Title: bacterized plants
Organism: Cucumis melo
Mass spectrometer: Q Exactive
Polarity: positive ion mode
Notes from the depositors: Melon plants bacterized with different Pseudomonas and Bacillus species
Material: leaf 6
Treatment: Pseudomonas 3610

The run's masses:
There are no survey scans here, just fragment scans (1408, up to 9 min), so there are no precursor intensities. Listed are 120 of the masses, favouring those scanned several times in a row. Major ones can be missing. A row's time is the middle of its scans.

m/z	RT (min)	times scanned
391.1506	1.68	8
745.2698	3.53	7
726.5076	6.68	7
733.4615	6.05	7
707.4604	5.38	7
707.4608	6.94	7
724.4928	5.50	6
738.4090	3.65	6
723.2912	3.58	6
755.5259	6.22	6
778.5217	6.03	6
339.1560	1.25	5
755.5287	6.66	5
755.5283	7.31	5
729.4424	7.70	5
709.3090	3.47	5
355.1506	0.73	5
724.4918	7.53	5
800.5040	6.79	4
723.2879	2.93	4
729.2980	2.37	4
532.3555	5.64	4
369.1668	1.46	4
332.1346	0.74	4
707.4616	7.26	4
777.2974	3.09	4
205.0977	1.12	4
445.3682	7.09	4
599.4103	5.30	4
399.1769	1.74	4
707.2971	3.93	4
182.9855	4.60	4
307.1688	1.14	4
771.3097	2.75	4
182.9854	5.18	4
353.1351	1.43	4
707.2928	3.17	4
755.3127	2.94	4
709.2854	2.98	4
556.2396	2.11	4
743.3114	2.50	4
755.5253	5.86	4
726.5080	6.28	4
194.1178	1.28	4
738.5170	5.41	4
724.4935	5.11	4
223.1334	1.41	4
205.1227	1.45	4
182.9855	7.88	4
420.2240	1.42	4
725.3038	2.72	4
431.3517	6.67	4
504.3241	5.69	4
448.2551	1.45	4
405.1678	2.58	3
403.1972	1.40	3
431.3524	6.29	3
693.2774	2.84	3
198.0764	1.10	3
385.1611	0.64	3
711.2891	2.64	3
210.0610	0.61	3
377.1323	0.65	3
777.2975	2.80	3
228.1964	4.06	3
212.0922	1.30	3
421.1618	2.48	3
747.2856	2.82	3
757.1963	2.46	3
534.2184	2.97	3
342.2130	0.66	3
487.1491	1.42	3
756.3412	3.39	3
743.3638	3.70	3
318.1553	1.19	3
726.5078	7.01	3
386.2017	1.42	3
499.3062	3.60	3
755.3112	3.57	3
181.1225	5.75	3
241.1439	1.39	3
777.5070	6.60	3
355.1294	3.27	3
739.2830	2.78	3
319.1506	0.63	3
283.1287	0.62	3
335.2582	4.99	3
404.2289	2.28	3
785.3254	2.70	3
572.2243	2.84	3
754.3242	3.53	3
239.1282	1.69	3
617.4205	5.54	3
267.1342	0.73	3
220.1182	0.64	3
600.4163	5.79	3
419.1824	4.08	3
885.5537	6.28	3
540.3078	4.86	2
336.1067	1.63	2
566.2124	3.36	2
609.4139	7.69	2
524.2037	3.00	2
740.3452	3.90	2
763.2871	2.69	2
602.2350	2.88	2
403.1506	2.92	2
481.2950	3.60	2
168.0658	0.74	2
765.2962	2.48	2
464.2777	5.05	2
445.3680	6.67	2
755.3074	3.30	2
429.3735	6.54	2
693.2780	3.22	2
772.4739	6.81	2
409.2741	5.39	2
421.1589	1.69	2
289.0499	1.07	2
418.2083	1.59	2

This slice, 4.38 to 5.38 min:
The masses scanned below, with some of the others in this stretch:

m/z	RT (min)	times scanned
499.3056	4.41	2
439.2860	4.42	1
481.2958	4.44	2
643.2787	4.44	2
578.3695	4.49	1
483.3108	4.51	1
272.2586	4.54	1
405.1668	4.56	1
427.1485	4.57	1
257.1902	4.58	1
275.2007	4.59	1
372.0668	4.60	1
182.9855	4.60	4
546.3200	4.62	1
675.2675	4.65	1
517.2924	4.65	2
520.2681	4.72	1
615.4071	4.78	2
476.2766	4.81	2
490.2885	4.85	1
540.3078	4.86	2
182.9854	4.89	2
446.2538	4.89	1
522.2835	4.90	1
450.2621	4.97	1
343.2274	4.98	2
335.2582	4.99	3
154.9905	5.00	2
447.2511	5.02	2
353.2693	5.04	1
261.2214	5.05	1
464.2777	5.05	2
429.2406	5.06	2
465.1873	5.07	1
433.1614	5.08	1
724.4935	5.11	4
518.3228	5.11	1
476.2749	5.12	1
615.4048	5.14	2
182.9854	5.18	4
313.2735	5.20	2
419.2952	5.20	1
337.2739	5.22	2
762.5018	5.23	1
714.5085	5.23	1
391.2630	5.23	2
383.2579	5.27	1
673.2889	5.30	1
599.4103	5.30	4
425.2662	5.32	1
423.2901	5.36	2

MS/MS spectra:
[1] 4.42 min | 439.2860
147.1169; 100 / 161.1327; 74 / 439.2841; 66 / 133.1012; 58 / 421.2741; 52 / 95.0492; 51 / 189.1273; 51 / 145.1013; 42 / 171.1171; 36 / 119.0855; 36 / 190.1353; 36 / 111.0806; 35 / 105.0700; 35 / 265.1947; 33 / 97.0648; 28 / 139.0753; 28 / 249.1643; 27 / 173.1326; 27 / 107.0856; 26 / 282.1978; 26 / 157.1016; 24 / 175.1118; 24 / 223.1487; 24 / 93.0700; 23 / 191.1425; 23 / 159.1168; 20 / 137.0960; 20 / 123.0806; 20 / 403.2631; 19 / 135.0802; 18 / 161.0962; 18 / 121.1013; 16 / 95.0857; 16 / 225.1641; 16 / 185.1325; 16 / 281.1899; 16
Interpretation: Ion formula C28H39O4+; adduct and structure open. Estimated probability 0.98. Likely class: Steroids and steroid derivatives.
Peaks: 439.2841 C28H39O4+ precursor | 421.2741 C28H37O3+ | 403.2631 C28H35O2+ | 282.1978 C20H26O+• | 281.1899 C20H25O+ | 265.1947 C20H25+ | 249.1643 C19H21+ | 225.1641 C17H21+ | 223.1487 C17H19+ | 191.1425 C13H19O+ | 190.1353 C13H18O+• | 189.1273 C13H17O+ | 185.1325 C14H17+ | 175.1118 C12H15O+ | 173.1326 C13H17+ | 171.1171 C13H15+ | 161.1327 C12H17+ | 161.0962 C11H13O+ | 159.1168 C12H15+ | 157.1016 C12H13+ | 147.1169 C11H15+ | 145.1013 C11H13+ | 139.0753 C8H11O2+ | 137.0960 C9H13O+ | 135.0802 C9H11O+ | 133.1012 C10H13+ | 123.0806 C8H11O+ | 121.1013 C9H13+ | 119.0855 C9H11+ | 111.0806 C7H11O+ | 107.0856 C8H11+ | 105.0700 C8H9+ | 97.0648 C6H9O+ | 95.0857 C7H11+ | 95.0492 C6H7O+ | 93.0700 C7H9+

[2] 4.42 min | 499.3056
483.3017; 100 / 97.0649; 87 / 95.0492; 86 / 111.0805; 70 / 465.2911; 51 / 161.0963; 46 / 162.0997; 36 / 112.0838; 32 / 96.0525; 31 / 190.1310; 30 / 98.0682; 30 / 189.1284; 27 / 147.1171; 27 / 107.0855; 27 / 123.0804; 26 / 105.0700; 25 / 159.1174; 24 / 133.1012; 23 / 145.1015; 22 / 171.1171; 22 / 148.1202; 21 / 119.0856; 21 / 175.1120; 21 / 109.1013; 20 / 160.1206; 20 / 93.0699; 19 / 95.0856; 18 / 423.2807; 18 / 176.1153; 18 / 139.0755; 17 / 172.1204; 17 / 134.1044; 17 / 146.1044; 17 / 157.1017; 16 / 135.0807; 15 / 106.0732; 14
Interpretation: Ion C30H43O6+, likely [M+H]+ of C30H42O6; structure open. Estimated probability 0.78. Likely class: Steroids and steroid derivatives.
Peaks: 189.1284 C13H17O+ | 175.1120 C12H15O+ | 171.1171 C13H15+ | 161.0963 C11H13O+ | 159.1174 C12H15+ | 157.1017 C12H13+ | 147.1171 C11H15+ | 145.1015 C11H13+ | 139.0755 C8H11O2+ | 135.0807 C9H11O+ | 133.1012 C10H13+ | 123.0804 C8H11O+ | 119.0856 C9H11+ | 111.0805 C7H11O+ | 109.1013 C8H13+ | 107.0855 C8H11+ | 105.0700 C8H9+ | 97.0649 C6H9O+ | 95.0856 C7H11+ | 95.0492 C6H7O+ | 93.0699 C7H9+
Structure candidates for C30H42O6 [M+H]+, most likely first: C=C(C)C=CC(=O)C(C)(O)C1C(O)CC2(C)C3CC=C4C(CC(O)C(=O)C4(C)C)C3(C)C(=O)CC12C (14%) | something else (86%)

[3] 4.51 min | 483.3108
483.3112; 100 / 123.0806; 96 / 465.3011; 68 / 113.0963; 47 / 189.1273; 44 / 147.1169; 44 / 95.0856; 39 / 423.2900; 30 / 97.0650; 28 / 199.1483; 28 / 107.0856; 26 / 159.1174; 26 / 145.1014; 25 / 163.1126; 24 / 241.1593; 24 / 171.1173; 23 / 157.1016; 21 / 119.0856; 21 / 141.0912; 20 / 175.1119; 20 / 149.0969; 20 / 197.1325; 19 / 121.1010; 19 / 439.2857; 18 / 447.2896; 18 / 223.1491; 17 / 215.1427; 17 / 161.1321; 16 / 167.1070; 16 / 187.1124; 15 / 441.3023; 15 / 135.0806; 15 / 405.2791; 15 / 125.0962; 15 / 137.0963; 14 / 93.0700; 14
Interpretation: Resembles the [M+H-2H2O]+ spectrum of Cucurbitacin D (CC(C)(O)C=CC(=O)C(C)(O)C1C(O)CC2(C)C3CC=C4C(CC(O)C(=O)C4(C)C)C3(C)C(=O)CC12C, m/z 481.2949); the precursor differs by +H2. That gives C30H43O5+. Treat the relationship as a lead only.
Peaks: 483.3112 C30H43O5+ precursor | 465.3011 C30H41O4+ | 447.2896 C30H39O3+ | 439.2857 C28H39O4+ | 423.2900 C28H39O3+ | 405.2791 C28H37O2+ | 241.1593 C17H21O+ | 223.1491 C17H19+ | 199.1483 C15H19+ | 197.1325 C15H17+ | 189.1273 C13H17O+ | 187.1124 C13H15O+ | 175.1119 C12H15O+ | 171.1173 C13H15+ | 167.1070 C10H15O2+ | 163.1126 C11H15O+ | 161.1321 C12H17+ | 159.1174 C12H15+ | 157.1016 C12H13+ | 149.0969 C10H13O+ | 147.1169 C11H15+ | 145.1014 C11H13+ | 141.0912 C8H13O2+ | 137.0963 C9H13O+ | 135.0806 C9H11O+ | 125.0962 C8H13O+ | 123.0806 C8H11O+ | 121.1010 C9H13+ | 119.0856 C9H11+ | 113.0963 C7H13O+ | 107.0856 C8H11+ | 97.0650 C6H9O+ | 95.0856 C7H11+ | 93.0700 C7H9+

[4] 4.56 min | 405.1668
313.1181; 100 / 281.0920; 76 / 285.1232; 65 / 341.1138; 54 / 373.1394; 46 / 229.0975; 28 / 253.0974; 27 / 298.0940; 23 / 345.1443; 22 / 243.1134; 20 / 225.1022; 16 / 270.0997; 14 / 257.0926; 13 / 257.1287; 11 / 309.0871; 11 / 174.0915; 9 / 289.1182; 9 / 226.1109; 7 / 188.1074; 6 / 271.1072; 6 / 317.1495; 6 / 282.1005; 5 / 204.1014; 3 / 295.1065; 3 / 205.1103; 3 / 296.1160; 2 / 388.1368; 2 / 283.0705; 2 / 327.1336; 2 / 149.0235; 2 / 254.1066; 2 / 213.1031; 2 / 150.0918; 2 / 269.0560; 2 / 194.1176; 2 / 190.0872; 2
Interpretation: Ion C20H25N2O7+, likely [M+H]+ of C20H24N2O7; structure open. Estimated probability 0.73.
Peaks: 373.1394 C19H21N2O6+ | 345.1443 C18H21N2O5+ | 341.1138 C18H17N2O5+ | 317.1495 C17H21N2O4+ | 313.1181 C17H17N2O4+ | 309.0871 C17H13N2O4+ | 298.0940 C16H14N2O4+• | 289.1182 C15H17N2O4+ | 285.1232 C16H17N2O3+ | 271.1072 C15H15N2O3+ | 270.0997 C15H14N2O3+• | 257.1287 C15H17N2O2+ | 257.0926 C14H13N2O3+ | 253.0974 C15H13N2O2+ | 243.1134 C14H15N2O2+ | 229.0975 C13H13N2O2+ | 225.1022 C14H13N2O+ | 188.1074 C12H14NO+ | 174.0915 C11H12NO+

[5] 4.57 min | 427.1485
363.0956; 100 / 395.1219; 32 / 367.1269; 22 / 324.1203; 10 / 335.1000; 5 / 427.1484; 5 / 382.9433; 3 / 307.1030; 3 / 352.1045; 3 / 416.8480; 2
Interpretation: Comes out with scan 4, and the two masses fit one molecule, C20H24N2O7, as [M+H]+ there and [M+Na]+ here. So this ion is probably C20H24N2NaO7+.
Peaks: 427.1484 C20H24N2NaO7+ precursor | 395.1219 C19H20N2NaO6+ | 367.1269 C18H20N2NaO5+ | 335.1000 C17H16N2NaO4+ | 324.1203 C17H19NNaO4+

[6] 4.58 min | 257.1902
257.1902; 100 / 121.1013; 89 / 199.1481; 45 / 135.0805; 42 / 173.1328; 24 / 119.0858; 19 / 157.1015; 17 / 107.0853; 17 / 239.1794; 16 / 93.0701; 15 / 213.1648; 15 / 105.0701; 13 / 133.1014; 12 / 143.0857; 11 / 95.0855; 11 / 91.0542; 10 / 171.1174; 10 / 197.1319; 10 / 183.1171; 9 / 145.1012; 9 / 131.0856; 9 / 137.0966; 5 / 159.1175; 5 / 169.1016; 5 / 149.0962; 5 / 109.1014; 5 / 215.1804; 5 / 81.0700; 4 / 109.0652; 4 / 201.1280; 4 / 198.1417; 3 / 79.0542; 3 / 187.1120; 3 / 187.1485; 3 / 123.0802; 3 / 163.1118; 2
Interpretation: Ion formula C18H25O+; adduct and structure open. Estimated probability 1.00. Likely class: Prenol lipids.
Peaks: 257.1902 C18H25O+ precursor | 239.1794 C18H23+ | 215.1804 C16H23+ | 213.1648 C16H21+ | 199.1481 C15H19+ | 197.1319 C15H17+ | 183.1171 C14H15+ | 173.1328 C13H17+ | 171.1174 C13H15+ | 169.1016 C13H13+ | 159.1175 C12H15+ | 157.1015 C12H13+ | 149.0962 C10H13O+ | 145.1012 C11H13+ | 143.0857 C11H11+ | 137.0966 C9H13O+ | 135.0805 C9H11O+ | 133.1014 C10H13+ | 131.0856 C10H11+ | 121.1013 C9H13+ | 119.0858 C9H11+ | 109.1014 C8H13+ | 109.0652 C7H9O+ | 107.0853 C8H11+ | 105.0701 C8H9+ | 95.0855 C7H11+ | 93.0701 C7H9+ | 91.0542 C7H7+ | 81.0700 C6H9+

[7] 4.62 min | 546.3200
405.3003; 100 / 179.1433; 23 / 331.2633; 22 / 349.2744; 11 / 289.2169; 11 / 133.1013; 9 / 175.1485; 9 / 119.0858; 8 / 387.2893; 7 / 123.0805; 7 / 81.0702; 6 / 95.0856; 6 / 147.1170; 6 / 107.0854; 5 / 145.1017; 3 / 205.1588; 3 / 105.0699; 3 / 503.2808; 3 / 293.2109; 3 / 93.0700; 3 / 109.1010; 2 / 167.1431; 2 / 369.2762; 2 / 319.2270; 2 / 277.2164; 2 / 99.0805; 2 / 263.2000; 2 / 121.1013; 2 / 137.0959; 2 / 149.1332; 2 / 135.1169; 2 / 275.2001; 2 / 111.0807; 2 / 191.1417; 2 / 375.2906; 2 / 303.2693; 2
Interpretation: Ion formula C27H49NO8P+; adduct and structure open. Estimated probability 0.96. Likely class: Glycerophospholipids.
Peaks: 405.3003 C25H41O4+ | 387.2893 C25H39O3+ | 349.2744 C22H37O3+ | 331.2633 C22H35O2+ | 289.2169 C19H29O2+ | 179.1433 C12H19O+ | 175.1485 C13H19+ | 147.1170 C11H15+ | 133.1013 C10H13+ | 123.0805 C8H11O+ | 119.0858 C9H11+ | 107.0854 C8H11+ | 95.0856 C7H11+ | 81.0702 C6H9+

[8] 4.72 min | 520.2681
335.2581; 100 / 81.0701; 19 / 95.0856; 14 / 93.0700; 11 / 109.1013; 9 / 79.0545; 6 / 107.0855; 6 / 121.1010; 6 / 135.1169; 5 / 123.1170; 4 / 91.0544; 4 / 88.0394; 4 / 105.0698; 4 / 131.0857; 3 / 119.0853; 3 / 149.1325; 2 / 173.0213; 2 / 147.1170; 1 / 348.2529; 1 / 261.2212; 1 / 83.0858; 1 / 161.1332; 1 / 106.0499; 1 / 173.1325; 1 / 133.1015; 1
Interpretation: Ion formula C24H43NO9P+; adduct and structure open. Estimated probability 0.99. Likely class: Glycerophospholipids.
Peaks: 335.2581 C21H35O3+ | 135.1169 C10H15+ | 123.1170 C9H15+ | 121.1010 C9H13+ | 109.1013 C8H13+ | 107.0855 C8H11+ | 95.0856 C7H11+ | 93.0700 C7H9+ | 91.0544 C7H7+ | 81.0701 C6H9+ | 79.0545 C6H7+

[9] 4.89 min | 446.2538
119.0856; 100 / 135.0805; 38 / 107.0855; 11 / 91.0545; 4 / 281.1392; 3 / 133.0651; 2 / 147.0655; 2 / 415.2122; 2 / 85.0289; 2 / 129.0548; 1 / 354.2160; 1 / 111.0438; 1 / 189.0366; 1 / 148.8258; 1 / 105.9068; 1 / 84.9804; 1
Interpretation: Ion C25H36NO6+, likely [M+NH4]+ of C25H32O6; structure open. Estimated probability 0.90.
Peaks: 135.0805 C9H11O+ | 119.0856 C9H11+ | 107.0855 C8H11+ | 91.0545 C7H7+
Structure candidates for C25H32O6 [M+NH4]+, most likely first: Cc1ccc(C2OC(C(O)CO)C3OC(c4ccc(C)c(C)c4)OC(C)C3O2)cc1C (13%) | Cc1ccc(C2OC3COC(c4ccc(C(C)C)cc4)OC3C(C(O)CO)O2)cc1C (9%) | Cc1ccc(C2OCC3OC(c4ccc(C(C)C)cc4)OC(C(O)CO)C3O2)cc1C (5%) | something else (73%)

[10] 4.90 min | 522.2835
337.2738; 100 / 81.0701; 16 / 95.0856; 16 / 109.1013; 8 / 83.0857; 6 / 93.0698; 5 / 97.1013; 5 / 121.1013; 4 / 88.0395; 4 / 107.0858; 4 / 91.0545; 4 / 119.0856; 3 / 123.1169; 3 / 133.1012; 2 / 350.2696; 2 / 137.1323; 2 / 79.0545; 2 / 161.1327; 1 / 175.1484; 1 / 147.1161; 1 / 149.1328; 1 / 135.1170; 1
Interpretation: Ion formula C24H45NO9P+; adduct and structure open. Estimated probability 0.99. Likely class: Glycerophospholipids.
Peaks: 337.2738 C21H37O3+ | 109.1013 C8H13+ | 97.1013 C7H13+ | 95.0856 C7H11+ | 93.0698 C7H9+ | 83.0857 C6H11+ | 81.0701 C6H9+

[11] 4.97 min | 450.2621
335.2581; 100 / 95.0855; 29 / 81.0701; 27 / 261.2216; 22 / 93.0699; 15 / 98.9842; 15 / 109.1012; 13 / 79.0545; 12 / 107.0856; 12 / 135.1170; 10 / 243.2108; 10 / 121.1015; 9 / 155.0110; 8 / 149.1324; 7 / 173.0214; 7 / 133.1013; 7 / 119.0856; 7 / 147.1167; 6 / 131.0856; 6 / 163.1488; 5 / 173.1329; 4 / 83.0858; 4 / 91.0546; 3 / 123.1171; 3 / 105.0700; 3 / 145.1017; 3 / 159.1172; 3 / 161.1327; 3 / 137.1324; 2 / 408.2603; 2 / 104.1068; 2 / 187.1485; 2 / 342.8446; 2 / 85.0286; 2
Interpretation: Ion formula C21H41NO7P+; adduct and structure open. Estimated probability 0.99. Likely class: Glycerophospholipids.
Peaks: 261.2216 C18H29O+ | 243.2108 C18H27+ | 173.0214 C3H10O6P+ | 163.1488 C12H19+ | 155.0110 C3H8O5P+ | 149.1324 C11H17+ | 147.1167 C11H15+ | 135.1170 C10H15+ | 133.1013 C10H13+ | 131.0856 C10H11+ | 121.1015 C9H13+ | 119.0856 C9H11+ | 109.1012 C8H13+ | 107.0856 C8H11+ | 98.9842 H4O4P+ | 95.0855 C7H11+ | 93.0699 C7H9+ | 81.0701 C6H9+ | 79.0545 C6H7+

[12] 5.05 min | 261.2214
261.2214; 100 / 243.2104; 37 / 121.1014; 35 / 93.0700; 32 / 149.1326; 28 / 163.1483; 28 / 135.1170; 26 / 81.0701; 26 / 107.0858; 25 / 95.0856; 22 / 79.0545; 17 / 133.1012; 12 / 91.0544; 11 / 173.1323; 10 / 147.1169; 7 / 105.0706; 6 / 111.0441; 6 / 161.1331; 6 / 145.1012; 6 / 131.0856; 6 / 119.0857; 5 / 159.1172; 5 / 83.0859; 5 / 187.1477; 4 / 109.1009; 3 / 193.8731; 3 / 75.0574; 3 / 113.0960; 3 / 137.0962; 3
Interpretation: Ion formula C18H29O+; adduct and structure open. Estimated probability 1.00. Likely class: Fatty Acyls.
Peaks: 261.2214 C18H29O+ precursor | 243.2104 C18H27+ | 187.1477 C14H19+ | 173.1323 C13H17+ | 163.1483 C12H19+ | 161.1331 C12H17+ | 159.1172 C12H15+ | 149.1326 C11H17+ | 147.1169 C11H15+ | 145.1012 C11H13+ | 137.0962 C9H13O+ | 135.1170 C10H15+ | 133.1012 C10H13+ | 131.0856 C10H11+ | 121.1014 C9H13+ | 119.0857 C9H11+ | 113.0960 C7H13O+ | 109.1009 C8H13+ | 107.0858 C8H11+ | 105.0706 C8H9+ | 95.0856 C7H11+ | 93.0700 C7H9+ | 91.0544 C7H7+ | 83.0859 C6H11+ | 81.0701 C6H9+ | 79.0545 C6H7+

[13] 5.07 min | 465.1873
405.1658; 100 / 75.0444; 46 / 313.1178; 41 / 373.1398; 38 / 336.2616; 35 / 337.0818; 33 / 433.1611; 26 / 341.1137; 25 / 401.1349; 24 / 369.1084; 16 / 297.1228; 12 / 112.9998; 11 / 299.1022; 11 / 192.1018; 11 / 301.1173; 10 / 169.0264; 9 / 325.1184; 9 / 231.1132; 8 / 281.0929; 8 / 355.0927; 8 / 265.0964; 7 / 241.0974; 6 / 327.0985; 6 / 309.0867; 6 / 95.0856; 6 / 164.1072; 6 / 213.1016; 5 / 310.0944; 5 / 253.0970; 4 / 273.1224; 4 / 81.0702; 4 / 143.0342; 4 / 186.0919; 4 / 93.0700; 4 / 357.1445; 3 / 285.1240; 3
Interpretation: Best ion formula, uncertain: C22H29N2O9+. Estimated probability 0.63.
Peaks: 433.1611 C21H25N2O8+ | 405.1658 C20H25N2O7+ | 401.1349 C20H21N2O7+ | 373.1398 C19H21N2O6+ | 369.1084 C19H17N2O6+ | 313.1178 C17H17N2O4+ | 299.1022 C16H15N2O4+ | 297.1228 C17H17N2O3+ | 253.0970 C15H13N2O2+ | 241.0974 C14H13N2O2+ | 231.1132 C13H15N2O2+ | 213.1016 C13H13N2O+ | 192.1018 C11H14NO2+ | 164.1072 C10H14NO+ | 143.0342 C6H7O4+ | 95.0856 C7H11+ | 81.0702 C6H9+ | 75.0444 C3H7O2+

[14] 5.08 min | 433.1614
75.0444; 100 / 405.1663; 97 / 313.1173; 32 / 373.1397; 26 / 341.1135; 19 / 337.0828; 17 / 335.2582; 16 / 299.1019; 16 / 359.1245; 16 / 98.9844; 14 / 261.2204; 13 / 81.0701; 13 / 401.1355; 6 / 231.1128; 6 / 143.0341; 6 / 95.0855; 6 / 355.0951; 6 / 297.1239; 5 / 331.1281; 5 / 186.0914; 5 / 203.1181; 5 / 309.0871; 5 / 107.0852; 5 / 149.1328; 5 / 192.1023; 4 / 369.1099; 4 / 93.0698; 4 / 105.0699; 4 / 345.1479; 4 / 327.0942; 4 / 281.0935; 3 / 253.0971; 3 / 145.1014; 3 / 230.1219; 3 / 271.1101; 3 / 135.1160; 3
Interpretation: Ion C21H25N2O8+, likely [M+H]+ of C21H24N2O8; structure open. Estimated probability 0.75.
Peaks: 405.1663 C20H25N2O7+ | 401.1355 C20H21N2O7+ | 373.1397 C19H21N2O6+ | 359.1245 C18H19N2O6+ | 341.1135 C18H17N2O5+ | 337.0828 C18H13N2O5+ | 331.1281 C17H19N2O5+ | 299.1019 C16H15N2O4+ | 297.1239 C17H17N2O3+ | 231.1128 C13H15N2O2+ | 203.1181 C12H15N2O+ | 192.1023 C11H14NO2+ | 186.0914 C12H12NO+ | 149.1328 C11H17+ | 143.0341 C6H7O4+ | 107.0852 C8H11+ | 95.0855 C7H11+ | 81.0701 C6H9+ | 75.0444 C3H7O2+

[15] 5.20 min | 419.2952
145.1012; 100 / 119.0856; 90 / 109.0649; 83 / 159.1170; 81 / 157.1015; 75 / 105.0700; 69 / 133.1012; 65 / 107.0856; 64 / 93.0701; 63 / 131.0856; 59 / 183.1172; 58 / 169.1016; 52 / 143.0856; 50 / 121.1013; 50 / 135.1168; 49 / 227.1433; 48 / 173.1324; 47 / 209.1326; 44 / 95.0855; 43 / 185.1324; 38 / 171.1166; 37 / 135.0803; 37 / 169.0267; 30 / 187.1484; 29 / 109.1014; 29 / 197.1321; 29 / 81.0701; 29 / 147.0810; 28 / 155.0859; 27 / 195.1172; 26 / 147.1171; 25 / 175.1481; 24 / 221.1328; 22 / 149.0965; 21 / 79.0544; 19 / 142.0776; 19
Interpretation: Best ion formula, uncertain: C29H39O2+. Estimated probability 0.64.
Peaks: 227.1433 C16H19O+ | 221.1328 C17H17+ | 209.1326 C16H17+ | 197.1321 C15H17+ | 195.1172 C15H15+ | 187.1484 C14H19+ | 185.1324 C14H17+ | 183.1172 C14H15+ | 175.1481 C13H19+ | 173.1324 C13H17+ | 171.1166 C13H15+ | 169.1016 C13H13+ | 159.1170 C12H15+ | 157.1015 C12H13+ | 155.0859 C12H11+ | 149.0965 C10H13O+ | 147.1171 C11H15+ | 147.0810 C10H11O+ | 145.1012 C11H13+ | 143.0856 C11H11+ | 142.0776 C11H10+• | 135.1168 C10H15+ | 135.0803 C9H11O+ | 133.1012 C10H13+ | 131.0856 C10H11+ | 121.1013 C9H13+ | 119.0856 C9H11+ | 109.1014 C8H13+ | 109.0649 C7H9O+ | 107.0856 C8H11+ | 105.0700 C8H9+ | 95.0855 C7H11+ | 93.0701 C7H9+ | 81.0701 C6H9+ | 79.0544 C6H7+

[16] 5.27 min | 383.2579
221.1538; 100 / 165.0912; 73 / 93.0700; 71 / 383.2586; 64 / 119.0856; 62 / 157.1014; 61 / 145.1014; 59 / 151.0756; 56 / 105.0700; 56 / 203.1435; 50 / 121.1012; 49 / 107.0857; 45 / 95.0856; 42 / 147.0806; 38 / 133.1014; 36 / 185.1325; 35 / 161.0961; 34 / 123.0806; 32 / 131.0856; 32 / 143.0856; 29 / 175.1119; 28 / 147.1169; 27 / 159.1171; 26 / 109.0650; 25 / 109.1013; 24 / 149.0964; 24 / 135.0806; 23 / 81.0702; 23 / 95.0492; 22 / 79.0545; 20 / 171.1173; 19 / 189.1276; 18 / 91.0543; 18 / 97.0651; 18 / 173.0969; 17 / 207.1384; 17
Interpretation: Ion formula C25H35O3+; adduct and structure open. Estimated probability 1.00.
Peaks: 383.2586 C25H35O3+ precursor | 221.1538 C14H21O2+ | 207.1384 C13H19O2+ | 203.1435 C14H19O+ | 189.1276 C13H17O+ | 185.1325 C14H17+ | 175.1119 C12H15O+ | 173.0969 C12H13O+ | 171.1173 C13H15+ | 165.0912 C10H13O2+ | 161.0961 C11H13O+ | 159.1171 C12H15+ | 157.1014 C12H13+ | 151.0756 C9H11O2+ | 149.0964 C10H13O+ | 147.1169 C11H15+ | 147.0806 C10H11O+ | 145.1014 C11H13+ | 143.0856 C11H11+ | 135.0806 C9H11O+ | 133.1014 C10H13+ | 131.0856 C10H11+ | 123.0806 C8H11O+ | 121.1012 C9H13+ | 119.0856 C9H11+ | 109.1013 C8H13+ | 109.0650 C7H9O+ | 107.0857 C8H11+ | 105.0700 C8H9+ | 97.0651 C6H9O+ | 95.0856 C7H11+ | 95.0492 C6H7O+ | 93.0700 C7H9+ | 91.0543 C7H7+ | 81.0702 C6H9+ | 79.0545 C6H7+

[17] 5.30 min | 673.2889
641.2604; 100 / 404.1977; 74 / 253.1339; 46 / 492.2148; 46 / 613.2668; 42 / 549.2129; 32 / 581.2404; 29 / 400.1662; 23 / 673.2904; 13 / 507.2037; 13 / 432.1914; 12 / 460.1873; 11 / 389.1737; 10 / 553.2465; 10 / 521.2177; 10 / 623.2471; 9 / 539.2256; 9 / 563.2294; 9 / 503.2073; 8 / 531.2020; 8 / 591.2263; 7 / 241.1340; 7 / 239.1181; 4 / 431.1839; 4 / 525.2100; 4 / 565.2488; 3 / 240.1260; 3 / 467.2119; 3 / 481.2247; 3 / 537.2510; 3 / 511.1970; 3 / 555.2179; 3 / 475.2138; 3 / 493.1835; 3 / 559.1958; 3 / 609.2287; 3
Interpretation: Ion C36H41N4O9+, likely [M+H]+ of C36H40N4O9; structure open. Estimated probability 0.99. Likely class: Tetrapyrroles and derivatives.
Peaks: 673.2904 C36H41N4O9+ precursor | 641.2604 C35H37N4O8+ | 613.2668 C34H37N4O7+ | 581.2404 C33H33N4O6+ | 549.2129 C31H33O9+ | 531.2020 C31H31O8+ | 503.2073 C30H31O7+ | 460.1873 C26H26N3O5+ | 432.1914 C25H26N3O4+ | 404.1977 C24H26N3O3+ | 400.1662 C24H22N3O3+ | 253.1339 C16H17N2O+ | 241.1340 C15H17N2O+ | 239.1181 C15H15N2O+

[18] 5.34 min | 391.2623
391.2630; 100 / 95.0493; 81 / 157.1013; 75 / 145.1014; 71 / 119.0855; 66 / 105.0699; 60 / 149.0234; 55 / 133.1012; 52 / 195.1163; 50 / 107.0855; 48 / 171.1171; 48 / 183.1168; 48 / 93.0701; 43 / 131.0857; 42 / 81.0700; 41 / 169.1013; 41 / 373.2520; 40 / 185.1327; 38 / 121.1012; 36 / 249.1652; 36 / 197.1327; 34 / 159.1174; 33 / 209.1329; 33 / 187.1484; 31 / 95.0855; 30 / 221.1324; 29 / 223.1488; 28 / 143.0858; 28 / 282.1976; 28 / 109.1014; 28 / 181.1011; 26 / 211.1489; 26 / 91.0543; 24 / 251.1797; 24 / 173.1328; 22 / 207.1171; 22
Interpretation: Best ion formula, uncertain: C27H35O2+. Estimated probability 0.81.
Peaks: 391.2630 C27H35O2+ precursor | 373.2520 C27H33O+ | 282.1976 C20H26O+• | 251.1797 C19H23+ | 223.1488 C17H19+ | 221.1324 C17H17+ | 211.1489 C16H19+ | 209.1329 C16H17+ | 207.1171 C16H15+ | 197.1327 C15H17+ | 195.1163 C15H15+ | 187.1484 C14H19+ | 185.1327 C14H17+ | 183.1168 C14H15+ | 181.1011 C14H13+ | 173.1328 C13H17+ | 171.1171 C13H15+ | 169.1013 C13H13+ | 159.1174 C12H15+ | 157.1013 C12H13+ | 145.1014 C11H13+ | 143.0858 C11H11+ | 133.1012 C10H13+ | 131.0857 C10H11+ | 121.1012 C9H13+ | 119.0855 C9H11+ | 109.1014 C8H13+ | 107.0855 C8H11+ | 105.0699 C8H9+ | 95.0855 C7H11+ | 95.0493 C6H7O+ | 93.0701 C7H9+ | 91.0543 C7H7+ | 81.0700 C6H9+

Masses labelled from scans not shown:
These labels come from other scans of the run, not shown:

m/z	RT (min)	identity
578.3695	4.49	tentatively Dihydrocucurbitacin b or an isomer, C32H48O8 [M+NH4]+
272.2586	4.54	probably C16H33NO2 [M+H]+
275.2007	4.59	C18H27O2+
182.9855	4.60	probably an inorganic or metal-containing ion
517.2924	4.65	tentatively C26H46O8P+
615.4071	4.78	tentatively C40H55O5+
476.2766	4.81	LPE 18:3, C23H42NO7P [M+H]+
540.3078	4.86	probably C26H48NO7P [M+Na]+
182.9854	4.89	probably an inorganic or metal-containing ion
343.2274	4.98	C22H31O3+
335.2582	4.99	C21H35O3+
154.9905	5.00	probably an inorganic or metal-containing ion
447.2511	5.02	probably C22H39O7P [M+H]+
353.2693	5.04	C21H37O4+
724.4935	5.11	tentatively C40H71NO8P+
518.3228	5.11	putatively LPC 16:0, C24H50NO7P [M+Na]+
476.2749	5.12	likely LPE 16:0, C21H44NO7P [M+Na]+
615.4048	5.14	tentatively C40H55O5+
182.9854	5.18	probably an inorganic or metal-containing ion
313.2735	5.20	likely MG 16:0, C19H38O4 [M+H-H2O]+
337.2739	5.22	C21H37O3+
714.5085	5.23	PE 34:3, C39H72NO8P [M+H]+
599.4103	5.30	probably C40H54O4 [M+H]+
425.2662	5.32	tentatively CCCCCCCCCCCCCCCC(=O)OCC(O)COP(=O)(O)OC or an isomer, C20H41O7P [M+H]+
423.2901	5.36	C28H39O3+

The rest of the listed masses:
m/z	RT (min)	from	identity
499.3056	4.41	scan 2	probably C30H42O6 [M+H]+
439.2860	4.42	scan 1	C28H39O4+
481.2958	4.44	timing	probably [M+H-H2O]+ of the molecule that gives 499.3056 (C30H42O6)
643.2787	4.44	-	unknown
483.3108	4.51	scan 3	C30H43O5+
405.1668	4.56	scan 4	probably C20H24N2O7 [M+H]+
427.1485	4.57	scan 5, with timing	probably [M+Na]+ of the molecule that gives 405.1668 (C20H24N2O7)
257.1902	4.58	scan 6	C18H25O+
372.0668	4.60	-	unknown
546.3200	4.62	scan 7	C27H49NO8P+
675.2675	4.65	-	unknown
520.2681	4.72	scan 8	C24H43NO9P+
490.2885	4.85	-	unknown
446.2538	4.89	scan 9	probably C25H32O6 [M+NH4]+
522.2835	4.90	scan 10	C24H45NO9P+
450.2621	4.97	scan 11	C21H41NO7P+
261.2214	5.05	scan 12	C18H29O+
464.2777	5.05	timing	probably [M+NH4]+ of the molecule that gives 447.2511 (C22H39O7P)
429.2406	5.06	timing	probably [M+H-H2O]+ of the molecule that gives 447.2511 (C22H39O7P)
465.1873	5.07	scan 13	tentatively C22H29N2O9+
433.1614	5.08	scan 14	probably C21H24N2O8 [M+H]+
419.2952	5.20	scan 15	tentatively C29H39O2+
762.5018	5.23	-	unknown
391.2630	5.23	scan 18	tentatively C27H35O2+
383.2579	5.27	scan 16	C25H35O3+
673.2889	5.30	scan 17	probably C36H40N4O9 [M+H]+

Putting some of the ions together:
- At 4.41 min, 2 masses probably come from one molecule, C30H42O6: 499.3056 [M+H]+ and 481.2958 [M+H-H2O]+.
- At 4.56 min, 2 masses probably come from one molecule, C20H24N2O7: 405.1668 [M+H]+ and 427.1485 [M+Na]+.
- At 5.02 min, 3 masses probably come from one molecule, C22H39O7P: 447.2511 [M+H]+, 464.2777 [M+NH4]+ and 429.2406 [M+H-H2O]+.